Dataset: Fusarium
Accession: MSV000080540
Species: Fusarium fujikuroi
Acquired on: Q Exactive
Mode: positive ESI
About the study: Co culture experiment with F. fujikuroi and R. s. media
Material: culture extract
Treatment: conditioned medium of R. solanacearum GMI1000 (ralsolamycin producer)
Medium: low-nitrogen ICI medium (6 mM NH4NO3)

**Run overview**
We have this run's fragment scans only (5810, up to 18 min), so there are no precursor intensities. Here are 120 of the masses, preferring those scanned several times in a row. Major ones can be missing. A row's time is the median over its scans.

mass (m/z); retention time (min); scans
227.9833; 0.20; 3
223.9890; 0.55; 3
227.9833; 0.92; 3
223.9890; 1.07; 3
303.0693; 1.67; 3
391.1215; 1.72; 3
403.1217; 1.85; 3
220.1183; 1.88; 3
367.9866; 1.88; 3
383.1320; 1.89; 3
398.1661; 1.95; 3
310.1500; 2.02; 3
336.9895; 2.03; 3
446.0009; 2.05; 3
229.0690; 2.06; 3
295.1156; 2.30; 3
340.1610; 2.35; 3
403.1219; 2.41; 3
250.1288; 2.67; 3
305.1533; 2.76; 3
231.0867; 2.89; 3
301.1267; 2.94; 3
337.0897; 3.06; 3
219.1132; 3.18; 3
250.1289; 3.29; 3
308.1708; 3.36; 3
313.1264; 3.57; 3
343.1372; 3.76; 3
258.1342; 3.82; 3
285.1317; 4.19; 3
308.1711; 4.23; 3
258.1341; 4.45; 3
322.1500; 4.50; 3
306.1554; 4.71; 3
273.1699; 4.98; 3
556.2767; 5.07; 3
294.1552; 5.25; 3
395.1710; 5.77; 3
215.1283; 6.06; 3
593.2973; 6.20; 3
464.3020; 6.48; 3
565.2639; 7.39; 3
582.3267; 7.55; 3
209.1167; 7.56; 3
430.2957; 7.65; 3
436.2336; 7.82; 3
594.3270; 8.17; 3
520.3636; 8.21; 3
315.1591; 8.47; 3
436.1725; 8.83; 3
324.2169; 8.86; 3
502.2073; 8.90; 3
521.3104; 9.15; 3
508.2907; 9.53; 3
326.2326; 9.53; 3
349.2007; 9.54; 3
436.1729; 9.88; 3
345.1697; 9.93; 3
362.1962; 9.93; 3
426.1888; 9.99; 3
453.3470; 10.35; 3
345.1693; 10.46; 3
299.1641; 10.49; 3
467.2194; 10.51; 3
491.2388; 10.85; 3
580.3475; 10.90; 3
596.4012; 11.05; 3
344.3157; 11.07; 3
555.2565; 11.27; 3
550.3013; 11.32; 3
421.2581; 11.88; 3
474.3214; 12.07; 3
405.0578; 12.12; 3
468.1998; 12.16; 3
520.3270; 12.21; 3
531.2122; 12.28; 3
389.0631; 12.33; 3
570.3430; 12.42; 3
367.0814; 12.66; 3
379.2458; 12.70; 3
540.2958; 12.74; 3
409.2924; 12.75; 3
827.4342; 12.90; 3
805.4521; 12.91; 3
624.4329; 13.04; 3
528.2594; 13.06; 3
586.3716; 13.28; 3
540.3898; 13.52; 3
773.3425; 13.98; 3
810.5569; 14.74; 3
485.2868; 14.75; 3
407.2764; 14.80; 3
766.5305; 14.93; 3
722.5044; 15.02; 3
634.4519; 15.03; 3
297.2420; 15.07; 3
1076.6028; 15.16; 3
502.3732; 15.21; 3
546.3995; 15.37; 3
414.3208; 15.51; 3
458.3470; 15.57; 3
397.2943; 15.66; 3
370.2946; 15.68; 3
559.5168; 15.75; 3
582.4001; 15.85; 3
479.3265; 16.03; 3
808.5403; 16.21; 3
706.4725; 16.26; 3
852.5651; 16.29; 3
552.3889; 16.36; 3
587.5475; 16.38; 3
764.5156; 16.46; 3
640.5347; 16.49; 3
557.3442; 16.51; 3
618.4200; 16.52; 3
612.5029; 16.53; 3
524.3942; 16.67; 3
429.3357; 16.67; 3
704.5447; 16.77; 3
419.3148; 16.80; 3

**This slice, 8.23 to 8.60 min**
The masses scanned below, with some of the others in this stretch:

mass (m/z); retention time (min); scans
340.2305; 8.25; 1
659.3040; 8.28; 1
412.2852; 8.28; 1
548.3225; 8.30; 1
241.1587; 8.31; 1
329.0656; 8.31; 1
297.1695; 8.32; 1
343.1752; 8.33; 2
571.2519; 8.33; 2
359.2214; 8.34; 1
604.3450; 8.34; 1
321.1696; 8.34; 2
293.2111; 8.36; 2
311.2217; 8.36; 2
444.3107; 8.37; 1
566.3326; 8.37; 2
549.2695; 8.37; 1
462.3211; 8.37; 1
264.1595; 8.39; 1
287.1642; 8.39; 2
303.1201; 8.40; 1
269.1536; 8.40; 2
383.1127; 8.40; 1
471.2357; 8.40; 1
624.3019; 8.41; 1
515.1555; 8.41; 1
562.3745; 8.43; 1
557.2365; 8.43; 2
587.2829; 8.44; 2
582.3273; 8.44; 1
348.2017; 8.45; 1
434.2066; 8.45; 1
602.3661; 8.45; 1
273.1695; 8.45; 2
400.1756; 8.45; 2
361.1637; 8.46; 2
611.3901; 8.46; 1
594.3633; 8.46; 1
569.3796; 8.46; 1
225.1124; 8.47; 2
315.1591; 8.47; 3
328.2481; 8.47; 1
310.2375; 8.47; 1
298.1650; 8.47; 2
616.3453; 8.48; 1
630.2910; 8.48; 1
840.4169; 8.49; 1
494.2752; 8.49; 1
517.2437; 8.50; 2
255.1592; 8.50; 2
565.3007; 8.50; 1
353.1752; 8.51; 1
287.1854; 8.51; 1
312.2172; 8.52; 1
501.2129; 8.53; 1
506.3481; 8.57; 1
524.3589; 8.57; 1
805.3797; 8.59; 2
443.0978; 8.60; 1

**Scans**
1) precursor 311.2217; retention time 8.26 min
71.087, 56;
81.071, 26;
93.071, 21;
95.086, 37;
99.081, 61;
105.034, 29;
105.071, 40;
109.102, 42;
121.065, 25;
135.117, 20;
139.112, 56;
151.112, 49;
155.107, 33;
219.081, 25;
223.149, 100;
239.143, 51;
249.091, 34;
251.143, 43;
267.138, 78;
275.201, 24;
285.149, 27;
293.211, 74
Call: The ion is C18H31O4+. (p = 0.99).
Assigned peaks: 71.087 C5H11+ | 81.071 C6H9+ | 93.071 C7H9+ | 95.086 C7H11+ | 99.081 C6H11O+ | 105.034 C7H5O+ | 105.071 C8H9+ | 109.102 C8H13+ | 135.117 C10H15+ | 139.112 C9H15O+ | 151.112 C10H15O+ | 155.107 C9H15O2+ | 223.149 C17H19+ | 275.201 C18H27O2+ loss of 2 H2O | 293.211 C18H29O3+ loss of H2O

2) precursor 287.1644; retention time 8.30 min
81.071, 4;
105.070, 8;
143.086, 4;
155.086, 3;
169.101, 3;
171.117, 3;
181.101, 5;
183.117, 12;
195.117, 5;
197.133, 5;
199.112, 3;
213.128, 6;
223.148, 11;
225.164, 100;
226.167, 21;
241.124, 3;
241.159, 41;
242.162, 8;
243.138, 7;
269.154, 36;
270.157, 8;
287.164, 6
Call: The ion is C18H23O3+. (p = 0.99).
Assigned peaks: 105.070 C8H9+ | 181.101 C14H13+ | 183.117 C14H15+ | 195.117 C15H15+ loss of C3H8O3 | 197.133 C15H17+ loss of C3H6O3 | 213.128 C15H17O+ loss of C3H6O2 | 223.148 C17H19+ loss of CH2O2 + H2O | 225.164 C17H21+ loss of CH2O3 | 241.159 C17H21O+ loss of CH2O2 | 243.138 C16H19O2+ loss of C2H4O | 269.154 C18H21O2+ loss of H2O | 287.164 C18H23O3+ precursor

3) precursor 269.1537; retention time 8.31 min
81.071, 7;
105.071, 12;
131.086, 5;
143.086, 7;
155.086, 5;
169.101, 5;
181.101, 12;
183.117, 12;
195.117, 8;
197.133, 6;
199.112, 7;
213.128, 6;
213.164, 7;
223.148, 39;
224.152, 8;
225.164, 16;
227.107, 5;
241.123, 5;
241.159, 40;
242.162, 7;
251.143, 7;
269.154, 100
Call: The ion is C18H21O2+. (p = 1.00).
Assigned peaks: 81.071 C6H9+ | 105.071 C8H9+ | 131.086 C10H11+ | 143.086 C11H11+ | 155.086 C12H11+ | 169.101 C13H13+ | 181.101 C14H13+ loss of C4H8O2 | 183.117 C14H15+ loss of C4H6O2 | 195.117 C15H15+ loss of C3H6O2 | 197.133 C15H17+ loss of C3H4O2 | 199.112 C14H15O+ loss of C4H6O | 213.128 C15H17O+ loss of C3H4O | 213.164 C16H21+ loss of C2O2 | 223.148 C17H19+ loss of CH2O2 | 225.164 C17H21+ loss of CO2 | 227.107 C15H15O2+ loss of C3H6 | 241.123 C16H17O2+ loss of C2H4 | 241.159 C17H21O+ loss of CO | 251.143 C18H19O+ loss of H2O | 269.154 C18H21O2+ precursor

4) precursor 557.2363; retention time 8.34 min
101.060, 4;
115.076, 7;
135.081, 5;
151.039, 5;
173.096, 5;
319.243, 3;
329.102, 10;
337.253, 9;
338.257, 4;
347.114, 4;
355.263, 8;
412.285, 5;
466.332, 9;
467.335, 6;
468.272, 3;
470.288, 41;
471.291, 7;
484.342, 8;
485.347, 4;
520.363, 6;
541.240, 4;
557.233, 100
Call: Small ions: 101.060 C5H9O2+.

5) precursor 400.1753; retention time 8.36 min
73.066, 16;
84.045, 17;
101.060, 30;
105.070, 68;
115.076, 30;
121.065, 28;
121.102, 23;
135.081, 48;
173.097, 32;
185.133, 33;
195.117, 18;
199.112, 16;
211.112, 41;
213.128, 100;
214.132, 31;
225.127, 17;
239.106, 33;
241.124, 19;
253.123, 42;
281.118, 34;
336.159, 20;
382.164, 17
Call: C22H26NO6+; most likely C22H25NO6 as [M+H]+. No structure assigned. (p = 0.74).
Assigned peaks: 73.066 C4H9O+ | 84.045 C4H6NO+ | 101.060 C5H9O2+ | 105.070 C8H9+ | 115.076 C6H11O2+ | 121.102 C9H13+ | 173.097 C12H13O+ | 185.133 C14H17+ | 195.117 C15H15+ | 199.112 C14H15O+ | 211.112 C15H15O+ | 213.128 C15H17O+ | 225.127 C16H17O+ | 239.106 C16H15O2+ | 241.124 C16H17O2+ | 253.123 C17H17O2+ | 281.118 C18H17O3+ | 336.159 C21H22NO3+ loss of CH2O2 + H2O | 382.164 C22H24NO5+ loss of H2O

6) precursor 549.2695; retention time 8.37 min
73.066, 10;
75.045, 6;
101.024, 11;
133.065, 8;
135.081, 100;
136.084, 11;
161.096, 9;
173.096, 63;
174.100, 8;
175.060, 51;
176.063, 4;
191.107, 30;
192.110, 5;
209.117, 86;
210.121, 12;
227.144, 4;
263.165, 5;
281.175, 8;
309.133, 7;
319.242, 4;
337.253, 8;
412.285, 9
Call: Small ions: 101.024 C4H5O3+, 75.045 C3H7O2+, 73.066 C4H9O+.

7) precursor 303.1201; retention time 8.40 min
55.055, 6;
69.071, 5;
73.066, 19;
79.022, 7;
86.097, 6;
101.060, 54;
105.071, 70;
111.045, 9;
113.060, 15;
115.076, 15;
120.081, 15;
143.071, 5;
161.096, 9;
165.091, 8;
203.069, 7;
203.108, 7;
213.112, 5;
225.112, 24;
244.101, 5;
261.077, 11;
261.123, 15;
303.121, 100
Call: Small ions: 143.071 C7H11O3+, 115.076 C6H11O2+, 113.060 C6H9O2+, 111.045 C6H7O2+, 105.071 C8H9+, 101.060 C5H9O2+, 86.097 C5H12N+, 73.066 C4H9O+, 69.071 C5H9+.

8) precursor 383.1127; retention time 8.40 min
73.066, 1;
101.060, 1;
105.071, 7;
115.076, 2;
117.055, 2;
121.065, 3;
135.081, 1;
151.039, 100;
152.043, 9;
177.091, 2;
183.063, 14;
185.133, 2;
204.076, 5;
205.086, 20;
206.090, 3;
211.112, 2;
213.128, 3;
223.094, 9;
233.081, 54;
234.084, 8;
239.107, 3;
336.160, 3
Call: C21H19O7+; most likely C21H18O7 as [M+H]+. No structure assigned. (p = 0.86).
Assigned peaks: 105.071 C8H9+ | 151.039 C8H7O3+ | 205.086 C12H13O3+ | 233.081 C13H13O4+
Structure candidates, most likely first: mitorubrin, CC=CC1=CC2=CC(=O)C(C)(OC(=O)c3c(C)cc(O)cc3O)C(=O)C2=CO1 as [M+H]+: 32% | Talaraculone F, Cc1cc(O)cc(O)c1C(=O)OC1C2=COC(C=CCO)=CC2=CC(=O)C1(C)O as [M+H-H2O]+: 6% | Purpurquinone C, CC=CC1=CC2=CC(=O)C(C)(OC(=O)c3c(C)cc(O)cc3O)C(=O)C2(O)CO1 as [M+H-H2O]+: 5% | other: 57%

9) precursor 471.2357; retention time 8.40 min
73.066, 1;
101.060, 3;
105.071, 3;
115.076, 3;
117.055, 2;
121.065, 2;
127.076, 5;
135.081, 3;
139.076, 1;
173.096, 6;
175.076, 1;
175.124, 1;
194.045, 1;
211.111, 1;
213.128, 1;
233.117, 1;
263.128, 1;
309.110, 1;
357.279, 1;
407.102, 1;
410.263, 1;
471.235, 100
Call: Small ions: 117.055 C5H9O3+, 115.076 C6H11O2+, 105.071 C8H9+, 101.060 C5H9O2+, 73.066 C4H9O+.

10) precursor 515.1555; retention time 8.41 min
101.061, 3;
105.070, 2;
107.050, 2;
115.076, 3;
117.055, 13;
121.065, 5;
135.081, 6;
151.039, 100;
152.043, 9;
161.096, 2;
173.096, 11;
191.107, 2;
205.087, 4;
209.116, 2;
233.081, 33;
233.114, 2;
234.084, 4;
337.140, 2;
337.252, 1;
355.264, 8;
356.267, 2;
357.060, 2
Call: Ion formula probably C26H27O11+. (p = 0.60).
Assigned peaks: 117.055 C5H9O3+ | 151.039 C8H7O3+ | 173.096 C12H13O+ | 233.081 C13H13O4+

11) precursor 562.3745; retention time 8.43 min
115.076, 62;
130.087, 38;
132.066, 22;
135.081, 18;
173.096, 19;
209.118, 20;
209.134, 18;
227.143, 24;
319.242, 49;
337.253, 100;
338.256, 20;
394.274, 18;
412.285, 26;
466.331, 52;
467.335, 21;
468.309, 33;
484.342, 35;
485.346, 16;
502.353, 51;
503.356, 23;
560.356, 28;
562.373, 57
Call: Small ions: 132.066 C5H10NO3+, 130.087 C6H12NO2+, 115.076 C6H11O2+.

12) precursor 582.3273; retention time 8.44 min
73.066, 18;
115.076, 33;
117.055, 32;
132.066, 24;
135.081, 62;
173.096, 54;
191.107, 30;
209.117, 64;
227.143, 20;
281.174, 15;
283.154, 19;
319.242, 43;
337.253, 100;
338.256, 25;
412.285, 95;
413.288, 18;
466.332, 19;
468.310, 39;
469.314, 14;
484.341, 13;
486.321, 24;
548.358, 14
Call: The ion is C30H48NO10+. (p = 0.96). Class: Benzene and substituted derivatives.
Assigned peaks: 73.066 C4H9O+ | 115.076 C6H11O2+ | 117.055 C5H9O3+ | 173.096 C12H13O+ | 191.107 C12H15O2+ | 209.117 C12H17O3+ | 227.143 C16H19O+ | 281.174 C16H25O4+ | 283.154 C15H23O5+ | 319.242 C24H31+ | 337.253 C24H33O+ | 412.285 C26H38NO3+ | 466.332 C27H46O6+• | 468.310 C29H42NO4+ | 484.341 C27H48O7+• | 486.321 C29H44NO5+ loss of CH4O5

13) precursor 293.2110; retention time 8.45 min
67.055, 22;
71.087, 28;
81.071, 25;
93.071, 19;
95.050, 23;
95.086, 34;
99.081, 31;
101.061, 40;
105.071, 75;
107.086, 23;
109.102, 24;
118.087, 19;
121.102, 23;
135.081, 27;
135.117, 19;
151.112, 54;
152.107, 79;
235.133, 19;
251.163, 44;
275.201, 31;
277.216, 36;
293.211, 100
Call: The ion is C18H29O3+. (p = 0.99).
Assigned peaks: 67.055 C5H7+ | 71.087 C5H11+ | 81.071 C6H9+ | 93.071 C7H9+ | 95.050 C6H7O+ | 95.086 C7H11+ | 99.081 C6H11O+ | 101.061 C5H9O2+ | 105.071 C8H9+ | 107.086 C8H11+ | 109.102 C8H13+ | 121.102 C9H13+ | 135.117 C10H15+ | 151.112 C10H15O+ | 235.133 C14H19O3+ loss of C4H10 | 275.201 C18H27O2+ loss of H2O | 293.211 C18H29O3+ precursor

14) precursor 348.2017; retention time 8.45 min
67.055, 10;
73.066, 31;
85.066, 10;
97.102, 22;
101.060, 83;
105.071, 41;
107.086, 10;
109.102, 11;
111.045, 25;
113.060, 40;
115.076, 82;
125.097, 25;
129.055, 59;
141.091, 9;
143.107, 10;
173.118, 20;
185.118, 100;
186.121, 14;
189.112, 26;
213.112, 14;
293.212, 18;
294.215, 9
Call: C16H30NO7+; most likely C16H26O7 as [M+NH4]+. No structure assigned. (p = 0.78).
Assigned peaks: 67.055 C5H7+ | 73.066 C4H9O+ | 85.066 C5H9O+ | 97.102 C7H13+ | 101.060 C5H9O2+ | 105.071 C8H9+ | 107.086 C8H11+ | 109.102 C8H13+ | 111.045 C6H7O2+ | 113.060 C6H9O2+ | 115.076 C6H11O2+ | 125.097 C8H13O+ | 129.055 C6H9O3+ | 141.091 C8H13O2+ | 143.107 C8H15O2+ | 173.118 C9H17O3+ | 185.118 C10H17O3+ | 189.112 C9H17O4+ | 213.112 C11H17O4+

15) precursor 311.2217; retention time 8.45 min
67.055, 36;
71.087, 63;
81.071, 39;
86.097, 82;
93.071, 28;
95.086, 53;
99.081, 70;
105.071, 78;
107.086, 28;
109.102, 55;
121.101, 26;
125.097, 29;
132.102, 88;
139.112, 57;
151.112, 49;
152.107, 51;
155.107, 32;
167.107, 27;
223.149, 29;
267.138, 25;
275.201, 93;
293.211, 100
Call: Neutral losses: H2O to 293.211, 2 H2O to 275.201. Small ions: 132.102 C6H14NO2+, 125.097 C8H13O+, 121.101 C9H13+, 109.102 C8H13+, 107.086 C8H11+, 105.071 C8H9+, 99.081 C6H11O+, 95.086 C7H11+, 93.071 C7H9+, 86.097 C5H12N+, 81.071 C6H9+, 71.087 C5H11+, 67.055 C5H7+. Possible markers: 86.097 (leucine or isoleucine immonium).

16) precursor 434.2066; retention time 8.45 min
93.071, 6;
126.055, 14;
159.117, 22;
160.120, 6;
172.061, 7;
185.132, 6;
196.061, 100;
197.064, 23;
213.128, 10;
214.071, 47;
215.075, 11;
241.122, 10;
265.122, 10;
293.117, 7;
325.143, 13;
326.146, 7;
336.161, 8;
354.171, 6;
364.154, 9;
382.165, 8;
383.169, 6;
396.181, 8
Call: Small ions: 159.117 C12H15+, 126.055 C6H8NO2+, 93.071 C7H9+.

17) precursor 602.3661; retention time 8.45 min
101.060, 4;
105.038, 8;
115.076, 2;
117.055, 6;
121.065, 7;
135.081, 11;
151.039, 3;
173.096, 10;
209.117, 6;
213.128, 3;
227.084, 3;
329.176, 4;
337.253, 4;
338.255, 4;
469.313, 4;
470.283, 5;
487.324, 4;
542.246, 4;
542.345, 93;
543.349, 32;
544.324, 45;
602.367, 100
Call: C32H53NNaO8+; most likely C32H53NO8 as [M+Na]+. No structure assigned. This ion alone may not settle the call. (p = 0.70).
Assigned peaks: 101.060 C5H9O2+ | 117.055 C5H9O3+ | 173.096 C12H13O+ | 209.117 C12H17O3+ | 329.176 C20H25O4+ | 338.255 C16H36NO6+ | 469.313 C24H46NaO7+ | 487.324 C24H48NaO8+ | 542.345 C30H49NNaO6+ loss of C2H4O2 | 544.324 C29H47NNaO7+ loss of C3H6O | 602.367 C32H53NNaO8+ precursor

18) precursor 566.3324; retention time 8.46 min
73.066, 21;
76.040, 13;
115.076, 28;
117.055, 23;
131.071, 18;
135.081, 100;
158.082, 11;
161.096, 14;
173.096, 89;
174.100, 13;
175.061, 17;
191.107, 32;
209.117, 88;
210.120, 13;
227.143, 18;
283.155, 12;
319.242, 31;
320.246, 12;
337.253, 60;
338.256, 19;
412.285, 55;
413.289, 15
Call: [M+H]+ of C30H47NO9; a weak lead is CC(CCC(=O)NCC(=O)O)C1CCC2C3C(O)CC4CC(OC(=O)CCC(=O)O)CCC4(C)C3CC(O)C12C or something close to it. (p = 0.52). Class: Steroids and steroid derivatives.
Assigned peaks: 73.066 C4H9O+ | 76.040 C2H6NO2+ | 115.076 C6H11O2+ | 117.055 C5H9O3+ | 131.071 C6H11O3+ | 158.082 C7H12NO3+ | 161.096 C11H13O+ | 173.096 C12H13O+ | 175.061 C7H11O5+ | 191.107 C12H15O2+ | 209.117 C12H17O3+ | 227.143 C16H19O+ | 283.155 C15H23O5+ | 337.253 C24H33O+ | 412.285 C26H38NO3+
Structure candidates for C30H47NO9 [M+H]+, most likely first: CC(CCC(=O)NCC(=O)O)C1CCC2C3C(O)CC4CC(OC(=O)CCC(=O)O)CCC4(C)C3CC(O)C12C: 42% | other: 58%

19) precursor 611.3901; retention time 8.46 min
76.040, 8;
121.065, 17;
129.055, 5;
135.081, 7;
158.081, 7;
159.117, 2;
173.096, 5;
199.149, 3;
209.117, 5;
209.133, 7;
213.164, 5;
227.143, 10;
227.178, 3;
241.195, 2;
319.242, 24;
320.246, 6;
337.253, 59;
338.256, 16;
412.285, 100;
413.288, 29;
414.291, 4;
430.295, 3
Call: C32H55N2O9+; most likely C32H51NO9 as [M+NH4]+. No structure assigned. (p = 0.80).
Assigned peaks: 76.040 C2H6NO2+ | 129.055 C6H9O3+ | 158.081 C7H12NO3+ | 173.096 C12H13O+ | 209.117 C12H17O3+ | 209.133 C16H17+ | 213.164 C16H21+ | 227.143 C16H19O+ | 319.242 C24H31+ | 412.285 C23H40O6+•

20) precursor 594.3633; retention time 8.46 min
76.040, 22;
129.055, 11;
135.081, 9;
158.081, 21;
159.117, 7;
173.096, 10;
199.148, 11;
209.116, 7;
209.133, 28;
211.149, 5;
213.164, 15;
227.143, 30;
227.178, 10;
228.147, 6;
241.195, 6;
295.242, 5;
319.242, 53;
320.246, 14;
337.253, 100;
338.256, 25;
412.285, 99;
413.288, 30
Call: Appears at about the same time as scan 19, and the two masses fit one molecule, C32H51NO9, as [M+NH4]+ there and [M+H]+ here. The ion is then C32H52NO9+.
Assigned peaks: 76.040 C2H6NO2+ | 129.055 C6H9O3+ | 158.081 C7H12NO3+ | 159.117 C12H15+ | 173.096 C12H13O+ | 199.148 C15H19+ | 209.133 C16H17+ | 211.149 C16H19+ | 213.164 C16H21+ | 227.143 C16H19O+ | 241.195 C18H25+ | 295.242 C22H31+ | 319.242 C24H31+ | 337.253 C24H33O+ | 412.285 C26H38NO3+

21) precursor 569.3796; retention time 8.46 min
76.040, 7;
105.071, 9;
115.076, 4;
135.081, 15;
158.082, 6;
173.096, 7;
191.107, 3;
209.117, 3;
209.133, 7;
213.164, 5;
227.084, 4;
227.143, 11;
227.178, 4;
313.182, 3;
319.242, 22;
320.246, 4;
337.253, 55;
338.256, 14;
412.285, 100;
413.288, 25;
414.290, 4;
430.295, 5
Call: C30H53N2O8+; most likely C30H49NO8 as [M+NH4]+. No structure assigned. (p = 0.77). Class: Steroids and steroid derivatives.
Assigned peaks: 76.040 C2H6NO2+ | 105.071 C8H9+ | 158.082 C7H12NO3+ | 173.096 C12H13O+ | 209.133 C16H17+ | 213.164 C16H21+ | 227.143 C16H19O+ | 412.285 C23H40O6+•

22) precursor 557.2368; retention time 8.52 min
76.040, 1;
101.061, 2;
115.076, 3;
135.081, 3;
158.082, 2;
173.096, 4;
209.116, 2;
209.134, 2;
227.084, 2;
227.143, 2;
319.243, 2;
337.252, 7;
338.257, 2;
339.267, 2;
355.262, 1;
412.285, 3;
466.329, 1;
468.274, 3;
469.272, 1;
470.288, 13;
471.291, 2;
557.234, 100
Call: Small ions: 158.082 C7H12NO3+, 101.061 C5H9O2+, 76.040 C2H6NO2+.

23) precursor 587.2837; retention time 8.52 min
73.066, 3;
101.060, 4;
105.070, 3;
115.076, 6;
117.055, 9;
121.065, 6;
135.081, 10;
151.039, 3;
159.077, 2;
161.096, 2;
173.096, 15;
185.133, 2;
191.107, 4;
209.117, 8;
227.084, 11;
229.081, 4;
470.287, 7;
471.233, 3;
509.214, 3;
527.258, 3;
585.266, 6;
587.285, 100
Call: Ion formula probably C30H44NaO10+. This ion alone may not settle the call. (p = 0.54).
Assigned peaks: 73.066 C4H9O+ | 101.060 C5H9O2+ | 105.070 C8H9+ | 115.076 C6H11O2+ | 117.055 C5H9O3+ | 151.039 C8H7O3+ | 161.096 C11H13O+ | 173.096 C12H13O+ | 185.133 C14H17+ | 191.107 C12H15O2+ | 209.117 C12H17O3+ | 470.287 C25H42O8+• | 587.285 C30H44NaO10+ precursor

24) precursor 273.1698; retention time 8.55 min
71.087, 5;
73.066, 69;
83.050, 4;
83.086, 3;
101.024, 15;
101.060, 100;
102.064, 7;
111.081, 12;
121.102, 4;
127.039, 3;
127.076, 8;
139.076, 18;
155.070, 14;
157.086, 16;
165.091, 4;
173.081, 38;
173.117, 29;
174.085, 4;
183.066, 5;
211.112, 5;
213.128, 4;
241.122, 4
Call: Ion formula probably C14H25O5+. This ion alone may not settle the call. (p = 0.77).
Assigned peaks: 71.087 C5H11+ | 73.066 C4H9O+ | 83.050 C5H7O+ | 101.024 C4H5O3+ | 101.060 C5H9O2+ | 111.081 C7H11O+ | 121.102 C9H13+ | 127.076 C7H11O2+ | 139.076 C8H11O2+ | 155.070 C8H11O3+ | 157.086 C8H13O3+ | 173.081 C8H13O4+ | 173.117 C9H17O3+

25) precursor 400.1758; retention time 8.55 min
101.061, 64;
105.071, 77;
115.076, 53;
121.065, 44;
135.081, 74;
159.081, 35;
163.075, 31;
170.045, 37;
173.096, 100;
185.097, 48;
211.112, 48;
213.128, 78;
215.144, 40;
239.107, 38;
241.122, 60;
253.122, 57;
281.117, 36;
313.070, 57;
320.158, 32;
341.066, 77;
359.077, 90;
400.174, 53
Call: Small ions: 115.076 C6H11O2+, 105.071 C8H9+, 101.061 C5H9O2+.

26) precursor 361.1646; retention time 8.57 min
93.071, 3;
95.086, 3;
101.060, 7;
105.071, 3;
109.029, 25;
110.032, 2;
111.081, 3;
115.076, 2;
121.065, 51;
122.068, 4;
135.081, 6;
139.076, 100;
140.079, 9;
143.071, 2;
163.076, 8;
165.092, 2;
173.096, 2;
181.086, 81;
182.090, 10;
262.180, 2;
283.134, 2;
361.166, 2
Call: Ion formula probably C20H25O6+. (p = 0.65).
Assigned peaks: 101.060 C5H9O2+ | 109.029 C6H5O2+ | 139.076 C8H11O2+ | 163.076 C10H11O2+ | 181.086 C10H13O3+ | 361.166 C20H25O6+ precursor

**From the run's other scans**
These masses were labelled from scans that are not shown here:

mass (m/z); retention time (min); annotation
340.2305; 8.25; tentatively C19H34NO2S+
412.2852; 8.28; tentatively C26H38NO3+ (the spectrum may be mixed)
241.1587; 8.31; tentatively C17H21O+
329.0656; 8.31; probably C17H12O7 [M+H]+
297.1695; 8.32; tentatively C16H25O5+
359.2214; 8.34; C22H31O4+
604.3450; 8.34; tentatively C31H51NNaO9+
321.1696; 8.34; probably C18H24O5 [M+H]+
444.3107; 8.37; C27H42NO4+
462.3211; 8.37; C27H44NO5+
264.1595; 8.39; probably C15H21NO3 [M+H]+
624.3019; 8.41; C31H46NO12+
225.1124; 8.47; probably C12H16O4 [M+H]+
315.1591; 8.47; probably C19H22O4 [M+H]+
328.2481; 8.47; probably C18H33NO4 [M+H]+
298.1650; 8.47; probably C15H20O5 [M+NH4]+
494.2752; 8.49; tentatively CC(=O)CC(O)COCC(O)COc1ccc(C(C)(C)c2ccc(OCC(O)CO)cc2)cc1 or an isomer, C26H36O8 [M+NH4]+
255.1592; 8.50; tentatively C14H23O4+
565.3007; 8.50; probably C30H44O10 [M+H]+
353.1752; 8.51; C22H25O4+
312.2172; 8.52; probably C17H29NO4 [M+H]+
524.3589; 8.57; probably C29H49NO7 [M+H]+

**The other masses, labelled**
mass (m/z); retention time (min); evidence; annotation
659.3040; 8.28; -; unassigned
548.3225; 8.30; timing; probably [M+H-H2O]+ of the molecule that gives 566.3326 (C30H47NO9)
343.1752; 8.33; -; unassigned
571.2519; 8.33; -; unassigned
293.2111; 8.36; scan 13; C18H29O3+
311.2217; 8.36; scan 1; C18H31O4+
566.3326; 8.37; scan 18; tentatively CC(CCC(=O)NCC(=O)O)C1CCC2C3C(O)CC4CC(OC(=O)CCC(=O)O)CCC4(C)C3CC(O)C12C or an isomer, C30H47NO9 [M+H]+
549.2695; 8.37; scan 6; unassigned
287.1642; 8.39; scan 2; C18H23O3+
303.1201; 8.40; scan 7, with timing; probably [M+Na]+ of the molecule that gives 298.1650 (C15H20O5)
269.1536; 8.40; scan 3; C18H21O2+
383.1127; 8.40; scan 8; probably C21H18O7 [M+H]+
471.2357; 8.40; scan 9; unassigned
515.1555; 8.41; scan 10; tentatively C26H27O11+
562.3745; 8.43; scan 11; unassigned
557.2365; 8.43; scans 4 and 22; unassigned
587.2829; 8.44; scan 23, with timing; probably [M+Na]+ of the molecule that gives 565.3007 (C30H44O10)
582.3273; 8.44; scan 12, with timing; probably [M+NH4]+ of the molecule that gives 565.3007 (C30H44O10)
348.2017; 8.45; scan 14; probably C16H26O7 [M+NH4]+
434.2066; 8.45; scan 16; unassigned
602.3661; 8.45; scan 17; probably C32H53NO8 [M+Na]+
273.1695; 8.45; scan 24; tentatively C14H25O5+
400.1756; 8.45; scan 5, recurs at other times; probably C22H25NO6 [M+H]+ (perhaps background, or a peak's tail)
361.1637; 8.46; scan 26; tentatively C20H25O6+
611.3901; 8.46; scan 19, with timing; probably [M+NH4]+ of the molecule that gives 594.3633 (C32H51NO9)
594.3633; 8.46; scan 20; probably C32H51NO9 [M+H]+
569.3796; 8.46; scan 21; probably C30H49NO8 [M+NH4]+
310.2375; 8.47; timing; probably [M+H-H2O]+ of the molecule that gives 328.2481 (C18H33NO4)
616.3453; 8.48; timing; probably [M+Na]+ of the molecule that gives 594.3633 (C32H51NO9)
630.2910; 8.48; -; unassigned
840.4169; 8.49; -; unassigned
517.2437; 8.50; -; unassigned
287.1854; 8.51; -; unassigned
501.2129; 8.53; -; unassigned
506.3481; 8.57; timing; probably [M+H-H2O]+ of the molecule that gives 524.3589 (C29H49NO7)
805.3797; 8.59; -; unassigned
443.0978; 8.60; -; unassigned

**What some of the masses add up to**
- At 8.37 min, 2 masses probably come from one molecule, tentatively CC(CCC(=O)NCC(=O)O)C1CCC2C3C(O)CC4CC(OC(=O)CCC(=O)O)CCC4(C)C3CC(O)C12C or an isomer (C30H47NO9): 566.3326 [M+H]+ and 548.3225 [M+H-H2O]+.
- At 8.46 min, 3 masses probably come from one molecule, C32H51NO9: 594.3633 [M+H]+, 616.3453 [M+Na]+ and 611.3901 [M+NH4]+.
- At 8.47 min, 2 masses probably come from one molecule, C18H33NO4: 328.2481 [M+H]+ and 310.2375 [M+H-H2O]+.
- At 8.47 min, 2 masses probably come from one molecule, C15H20O5: 298.1650 [M+NH4]+ and 303.1201 [M+Na]+.
- At 8.50 min, 3 masses probably come from one molecule, C30H44O10: 565.3007 [M+H]+, 587.2829 [M+Na]+ and 582.3273 [M+NH4]+.
- At 8.57 min, 2 masses probably come from one molecule, C29H49NO7: 524.3589 [M+H]+ and 506.3481 [M+H-H2O]+.